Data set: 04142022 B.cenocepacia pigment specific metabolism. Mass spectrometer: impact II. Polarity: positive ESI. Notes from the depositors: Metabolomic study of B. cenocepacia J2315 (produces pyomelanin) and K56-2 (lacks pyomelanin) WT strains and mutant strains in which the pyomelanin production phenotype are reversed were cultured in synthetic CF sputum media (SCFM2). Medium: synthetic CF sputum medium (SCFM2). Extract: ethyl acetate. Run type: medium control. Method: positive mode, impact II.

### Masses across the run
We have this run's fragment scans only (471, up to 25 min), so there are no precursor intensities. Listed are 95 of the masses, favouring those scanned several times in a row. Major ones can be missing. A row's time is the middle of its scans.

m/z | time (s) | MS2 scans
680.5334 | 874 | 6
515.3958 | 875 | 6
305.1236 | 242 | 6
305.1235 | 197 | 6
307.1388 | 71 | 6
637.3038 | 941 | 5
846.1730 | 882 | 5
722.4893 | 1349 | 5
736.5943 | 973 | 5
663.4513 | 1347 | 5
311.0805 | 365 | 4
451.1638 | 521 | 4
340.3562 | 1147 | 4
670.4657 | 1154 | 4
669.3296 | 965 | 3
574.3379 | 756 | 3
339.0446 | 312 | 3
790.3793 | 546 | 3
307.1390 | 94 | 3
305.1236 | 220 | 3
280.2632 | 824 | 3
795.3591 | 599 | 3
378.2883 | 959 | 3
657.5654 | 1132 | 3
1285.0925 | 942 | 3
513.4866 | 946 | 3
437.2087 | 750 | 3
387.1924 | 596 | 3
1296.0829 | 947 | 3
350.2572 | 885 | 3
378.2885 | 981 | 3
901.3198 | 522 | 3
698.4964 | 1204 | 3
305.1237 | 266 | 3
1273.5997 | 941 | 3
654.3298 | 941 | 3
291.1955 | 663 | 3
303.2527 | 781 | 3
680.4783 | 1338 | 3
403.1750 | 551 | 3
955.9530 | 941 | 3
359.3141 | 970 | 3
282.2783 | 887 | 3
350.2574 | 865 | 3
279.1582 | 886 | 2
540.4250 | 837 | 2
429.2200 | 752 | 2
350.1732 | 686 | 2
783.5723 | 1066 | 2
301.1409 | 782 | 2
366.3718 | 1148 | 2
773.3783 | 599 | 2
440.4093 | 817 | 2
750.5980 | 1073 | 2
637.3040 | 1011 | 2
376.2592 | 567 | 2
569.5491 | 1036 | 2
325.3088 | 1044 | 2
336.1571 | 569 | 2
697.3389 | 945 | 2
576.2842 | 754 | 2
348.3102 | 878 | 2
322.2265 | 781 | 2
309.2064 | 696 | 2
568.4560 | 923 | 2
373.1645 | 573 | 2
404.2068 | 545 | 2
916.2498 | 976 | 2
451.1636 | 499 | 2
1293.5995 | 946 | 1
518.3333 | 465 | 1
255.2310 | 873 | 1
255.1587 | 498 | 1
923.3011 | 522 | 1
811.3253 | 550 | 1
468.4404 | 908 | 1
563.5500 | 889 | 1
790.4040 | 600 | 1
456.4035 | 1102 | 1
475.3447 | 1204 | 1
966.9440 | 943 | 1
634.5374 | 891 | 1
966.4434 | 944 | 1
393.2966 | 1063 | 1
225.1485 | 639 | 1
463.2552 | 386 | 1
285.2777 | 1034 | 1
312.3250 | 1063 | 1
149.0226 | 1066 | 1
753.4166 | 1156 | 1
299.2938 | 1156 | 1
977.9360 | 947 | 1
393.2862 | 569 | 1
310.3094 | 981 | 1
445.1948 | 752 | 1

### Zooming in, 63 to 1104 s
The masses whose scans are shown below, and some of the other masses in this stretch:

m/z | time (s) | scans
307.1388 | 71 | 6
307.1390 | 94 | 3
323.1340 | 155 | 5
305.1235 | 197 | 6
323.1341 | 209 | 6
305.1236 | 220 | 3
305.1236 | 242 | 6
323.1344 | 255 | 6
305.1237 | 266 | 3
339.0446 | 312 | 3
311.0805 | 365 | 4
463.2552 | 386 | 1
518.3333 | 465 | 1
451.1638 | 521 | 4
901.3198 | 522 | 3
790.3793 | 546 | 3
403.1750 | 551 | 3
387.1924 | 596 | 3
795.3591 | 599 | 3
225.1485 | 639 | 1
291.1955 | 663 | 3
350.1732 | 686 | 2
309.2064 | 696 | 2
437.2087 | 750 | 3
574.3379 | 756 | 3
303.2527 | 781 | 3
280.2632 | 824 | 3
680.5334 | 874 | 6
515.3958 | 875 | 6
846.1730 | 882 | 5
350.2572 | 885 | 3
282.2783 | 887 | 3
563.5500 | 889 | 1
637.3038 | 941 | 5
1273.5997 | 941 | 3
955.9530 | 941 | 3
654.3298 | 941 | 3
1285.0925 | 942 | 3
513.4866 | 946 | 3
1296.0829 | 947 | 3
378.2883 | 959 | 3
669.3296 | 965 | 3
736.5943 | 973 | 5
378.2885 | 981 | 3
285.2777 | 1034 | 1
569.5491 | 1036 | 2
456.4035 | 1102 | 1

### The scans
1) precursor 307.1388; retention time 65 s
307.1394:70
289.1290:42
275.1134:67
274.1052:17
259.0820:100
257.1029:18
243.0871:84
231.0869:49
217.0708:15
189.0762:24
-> Peaks explained: 289.1290 C14H17N4O3+, 275.1134 C13H15N4O3+, 259.0820 C12H11N4O3+, 243.0871 C12H11N4O2+, 231.0869 C11H11N4O2+, 189.0762 C9H9N4O+. Likely formula C14H18N4O4 ([M+H]+, ion C14H19N4O4+). (p = 0.97). Class: Phenol ethers.
Chance of each structure for C14H18N4O4 [M+H]+: Trimethoprim impurity c, COc1cc(C(O)c2cnc(N)nc2N)cc(OC)c1OC 18%; COc1cc(OC)c(C(O)c2cnc(N)nc2N)cc1OC (in silico) 11%; something else 71%

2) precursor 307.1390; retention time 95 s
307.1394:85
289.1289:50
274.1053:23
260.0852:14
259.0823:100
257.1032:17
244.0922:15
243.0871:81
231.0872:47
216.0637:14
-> Fragments: 289.1289 C14H17N4O3+, 259.0823 C12H11N4O3+, 243.0871 C12H11N4O2+, 231.0872 C11H11N4O2+. Likely formula C14H18N4O4 ([M+H]+, ion C14H19N4O4+). (p = 0.99). Class: Phenol ethers.
Chance of each structure for C14H18N4O4 [M+H]+: Trimethoprim impurity c, COc1cc(C(O)c2cnc(N)nc2N)cc(OC)c1OC 18%; COc1cc(OC)c(C(O)c2cnc(N)nc2N)cc1OC (in silico) 11%; something else 71%

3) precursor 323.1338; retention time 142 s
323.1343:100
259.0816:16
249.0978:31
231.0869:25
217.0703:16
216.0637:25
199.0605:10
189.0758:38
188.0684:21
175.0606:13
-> Peaks explained: 259.0816 C12H11N4O3+, 249.0978 C11H13N4O3+, 231.0869 C11H11N4O2+, 199.0605 C9H11O5+. Likely formula C14H18N4O5 ([M+H]+, ion C14H19N4O5+). (p = 0.88)

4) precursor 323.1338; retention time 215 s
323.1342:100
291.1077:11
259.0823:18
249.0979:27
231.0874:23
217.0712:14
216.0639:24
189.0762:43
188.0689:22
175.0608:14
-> Assigned product ions: 291.1077 C13H15N4O4+, 259.0823 C12H11N4O3+, 249.0979 C11H13N4O3+, 231.0874 C11H11N4O2+, 217.0712 C10H9N4O2+. Likely formula C14H18N4O5 ([M+H]+, ion C14H19N4O5+). (p = 0.88)

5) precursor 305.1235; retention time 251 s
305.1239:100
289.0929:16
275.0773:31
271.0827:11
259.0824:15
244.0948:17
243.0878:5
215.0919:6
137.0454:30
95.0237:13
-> Assigned ions: 289.0929 C13H13N4O4+, 275.0773 C12H11N4O4+, 271.0827 C13H11N4O3+, 259.0824 C12H11N4O3+, 137.0454 C5H5N4O+, 95.0237 C4H3N2O+. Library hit: 5-(3,4,5-Trimethoxybenzoyl)-2,4-pyrimidinediamine; C14H16N4O4; [M+H]+; COc1cc(C(=O)c2cnc(N)nc2N)cc(OC)c1OC. Compound class: Organooxygen compounds.

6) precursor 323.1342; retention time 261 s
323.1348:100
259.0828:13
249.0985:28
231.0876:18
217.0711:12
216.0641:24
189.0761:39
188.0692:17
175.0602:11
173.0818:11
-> Likely formula C14H18N4O5 ([M+H]+, ion C14H19N4O5+). (p = 0.88)

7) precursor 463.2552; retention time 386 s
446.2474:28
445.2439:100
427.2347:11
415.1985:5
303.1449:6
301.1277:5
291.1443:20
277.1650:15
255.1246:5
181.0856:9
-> Candidate ion formulas, none certain: C23H35N4O6+ 0.16. Neutral losses: H2O to 445.2439, 2 H2O to 427.2347.

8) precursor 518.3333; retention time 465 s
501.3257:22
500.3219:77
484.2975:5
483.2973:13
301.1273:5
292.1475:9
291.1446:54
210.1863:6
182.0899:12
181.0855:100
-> Neutral losses: H2O to 500.3219, H2O + NH3 to 483.2973.

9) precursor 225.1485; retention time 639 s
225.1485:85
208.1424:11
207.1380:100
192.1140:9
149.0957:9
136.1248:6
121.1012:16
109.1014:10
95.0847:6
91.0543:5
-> Assigned ions: 207.1380 C13H19O2+, 149.0957 C10H13O+, 121.1012 C9H13+, 109.1014 C8H13+, 95.0847 C7H11+, 91.0543 C7H7+. Likely formula C13H20O3 ([M+H]+, ion C13H21O3+). (p = 0.97)

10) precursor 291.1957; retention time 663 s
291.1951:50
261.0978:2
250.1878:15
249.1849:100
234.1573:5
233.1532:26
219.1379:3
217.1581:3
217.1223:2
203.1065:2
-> Fragment formulas: 249.1849 C16H25O2+, 233.1532 C15H21O2+. Ion formula C18H27O3+; adduct and structure open. (p = 1.00).
Chance of each structure: COC(=O)CC(O)c1cc(C(C)(C)C)c(O)c(C(C)(C)C)c1 as [M+H-H2O]+ 8%; 1-(3,5-ditert-butyl-4-hydroxyphenyl)butane-1,3-dione, CC(=O)CC(=O)c1cc(C(C)(C)C)c(O)c(C(C)(C)C)c1 as [M+H]+ 5%; something else 87%

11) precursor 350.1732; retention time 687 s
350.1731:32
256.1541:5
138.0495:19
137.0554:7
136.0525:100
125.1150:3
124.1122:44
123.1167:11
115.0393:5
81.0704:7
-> Candidate ion formulas, none certain: C14H28N3O5S+ 0.12. Low-mass fragments fit 124.1122 C8H14N+, 123.1167 C9H15+, 81.0704 C6H9+.

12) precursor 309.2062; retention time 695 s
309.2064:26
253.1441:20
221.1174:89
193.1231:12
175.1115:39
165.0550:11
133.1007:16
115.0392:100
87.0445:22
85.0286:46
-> Assigned product ions: 221.1174 C13H17O3+, 175.1115 C12H15O+, 115.0392 C5H7O3+, 85.0286 C4H5O2+. Likely formula C18H28O4 ([M+H]+, ion C18H29O4+). (p = 0.83)

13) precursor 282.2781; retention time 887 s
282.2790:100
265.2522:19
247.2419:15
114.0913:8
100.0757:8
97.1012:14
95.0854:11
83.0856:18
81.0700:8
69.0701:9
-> Assigned ions: 265.2522 C18H33O+, 247.2419 C18H31+, 83.0856 C6H11+. FA 18:1 amide, C18H35NO, [M+H]+ (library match). Compound class: fatty acid amide.

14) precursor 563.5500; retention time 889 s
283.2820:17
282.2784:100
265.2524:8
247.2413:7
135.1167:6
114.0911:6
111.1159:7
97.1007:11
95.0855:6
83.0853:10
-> Comes out with scan 13, and the two masses fit one molecule, C18H35NO, as [M+H]+ there and [2M+H]+ here. The ion is then C36H71N2O2+.

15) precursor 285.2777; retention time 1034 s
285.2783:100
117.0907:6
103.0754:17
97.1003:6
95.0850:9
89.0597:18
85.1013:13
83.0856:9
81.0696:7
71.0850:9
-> Assigned ions: 103.0754 C5H11O2+, 95.0850 C7H11+, 85.1013 C6H13+, 83.0856 C6H11+. [M+H]+ of C18H36O2; a weak lead is stearic acid, CCCCCCCCCCCCCCCCCC(=O)O or something close to it. (p = 0.55) Class: Fatty Acyls.

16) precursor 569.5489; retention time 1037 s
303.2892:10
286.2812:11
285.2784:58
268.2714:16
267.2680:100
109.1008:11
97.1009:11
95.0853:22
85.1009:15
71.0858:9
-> Comes out with scan 15, and together they fit one molecule, C18H36O2, as [M+H]+ there and [2M+H]+ here. The ion is then C36H73O4+.

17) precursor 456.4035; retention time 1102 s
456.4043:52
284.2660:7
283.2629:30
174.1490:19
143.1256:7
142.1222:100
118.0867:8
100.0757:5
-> Fragments: 283.2629 C18H35O2+, 174.1490 C9H20NO2+, 142.1222 C8H16NO+. Ion formula probably C27H54NO4+. (p = 0.62)

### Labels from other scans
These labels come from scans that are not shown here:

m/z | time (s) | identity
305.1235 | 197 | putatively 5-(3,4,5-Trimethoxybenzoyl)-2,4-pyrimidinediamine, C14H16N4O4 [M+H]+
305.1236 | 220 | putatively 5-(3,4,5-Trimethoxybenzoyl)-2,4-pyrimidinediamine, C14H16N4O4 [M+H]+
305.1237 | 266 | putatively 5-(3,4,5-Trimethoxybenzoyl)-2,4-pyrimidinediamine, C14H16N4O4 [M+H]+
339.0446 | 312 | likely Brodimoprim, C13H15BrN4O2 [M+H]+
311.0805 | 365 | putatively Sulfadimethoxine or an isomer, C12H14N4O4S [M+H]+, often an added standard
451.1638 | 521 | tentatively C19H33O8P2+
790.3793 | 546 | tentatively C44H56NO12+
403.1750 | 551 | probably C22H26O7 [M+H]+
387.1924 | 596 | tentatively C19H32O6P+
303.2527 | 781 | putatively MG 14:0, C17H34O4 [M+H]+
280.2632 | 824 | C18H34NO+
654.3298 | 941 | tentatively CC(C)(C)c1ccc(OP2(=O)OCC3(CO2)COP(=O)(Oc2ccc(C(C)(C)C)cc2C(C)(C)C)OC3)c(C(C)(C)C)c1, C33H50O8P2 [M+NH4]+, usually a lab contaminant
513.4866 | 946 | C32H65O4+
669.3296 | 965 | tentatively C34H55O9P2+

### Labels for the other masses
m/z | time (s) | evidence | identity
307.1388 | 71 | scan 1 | probably C14H18N4O4 [M+H]+
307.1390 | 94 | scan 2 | probably C14H18N4O4 [M+H]+
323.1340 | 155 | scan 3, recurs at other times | probably C14H18N4O5 [M+H]+ (perhaps background, or a peak's tail)
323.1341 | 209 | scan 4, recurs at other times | probably C14H18N4O5 [M+H]+ (perhaps background, or a peak's tail)
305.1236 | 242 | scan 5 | putatively 5-(3,4,5-Trimethoxybenzoyl)-2,4-pyrimidinediamine, C14H16N4O4 [M+H]+
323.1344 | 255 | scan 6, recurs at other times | probably C14H18N4O5 [M+H]+ (perhaps background, or a peak's tail)
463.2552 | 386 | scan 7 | no label
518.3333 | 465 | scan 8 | no label
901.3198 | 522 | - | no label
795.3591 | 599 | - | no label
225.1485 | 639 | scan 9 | probably C13H20O3 [M+H]+
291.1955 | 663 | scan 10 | C18H27O3+
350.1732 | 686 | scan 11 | no label
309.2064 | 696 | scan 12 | probably C18H28O4 [M+H]+
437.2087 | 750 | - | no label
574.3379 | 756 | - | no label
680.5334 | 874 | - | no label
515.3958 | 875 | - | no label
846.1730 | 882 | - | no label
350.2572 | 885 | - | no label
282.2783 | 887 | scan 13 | putatively FA 18:1 amide, C18H35NO [M+H]+, usually a lab contaminant
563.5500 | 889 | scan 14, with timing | probably [2M+H]+ of the molecule that gives 282.2783 (putatively FA 18:1 amide), usually a lab contaminant
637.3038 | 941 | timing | probably [M+H]+ of the molecule that gives 654.3298 (C33H50O8P2), usually a lab contaminant
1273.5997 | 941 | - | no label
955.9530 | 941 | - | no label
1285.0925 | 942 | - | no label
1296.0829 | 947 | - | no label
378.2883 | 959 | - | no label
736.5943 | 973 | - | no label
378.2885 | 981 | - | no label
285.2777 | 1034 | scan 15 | tentatively stearic acid or an isomer, C18H36O2 [M+H]+
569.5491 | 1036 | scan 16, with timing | probably [2M+H]+ of the molecule that gives 285.2777 (tentatively stearic acid or an isomer)
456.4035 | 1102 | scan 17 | tentatively C27H54NO4+

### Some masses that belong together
- At 887 s, 2 masses probably come from one molecule, putatively FA 18:1 amide (C18H35NO), usually a lab contaminant: 282.2783 [M+H]+ and 563.5500 [2M+H]+.
- At 941 s, 2 masses probably come from one molecule, tentatively CC(C)(C)c1ccc(OP2(=O)OCC3(CO2)COP(=O)(Oc2ccc(C(C)(C)C)cc2C(C)(C)C)OC3)c(C(C)(C)C)c1 (C33H50O8P2), usually a lab contaminant: 654.3298 [M+NH4]+ and 637.3038 [M+H]+.
- At 1034 s, 2 masses probably come from one molecule, tentatively stearic acid or an isomer (C18H36O2): 285.2777 [M+H]+ and 569.5491 [2M+H]+.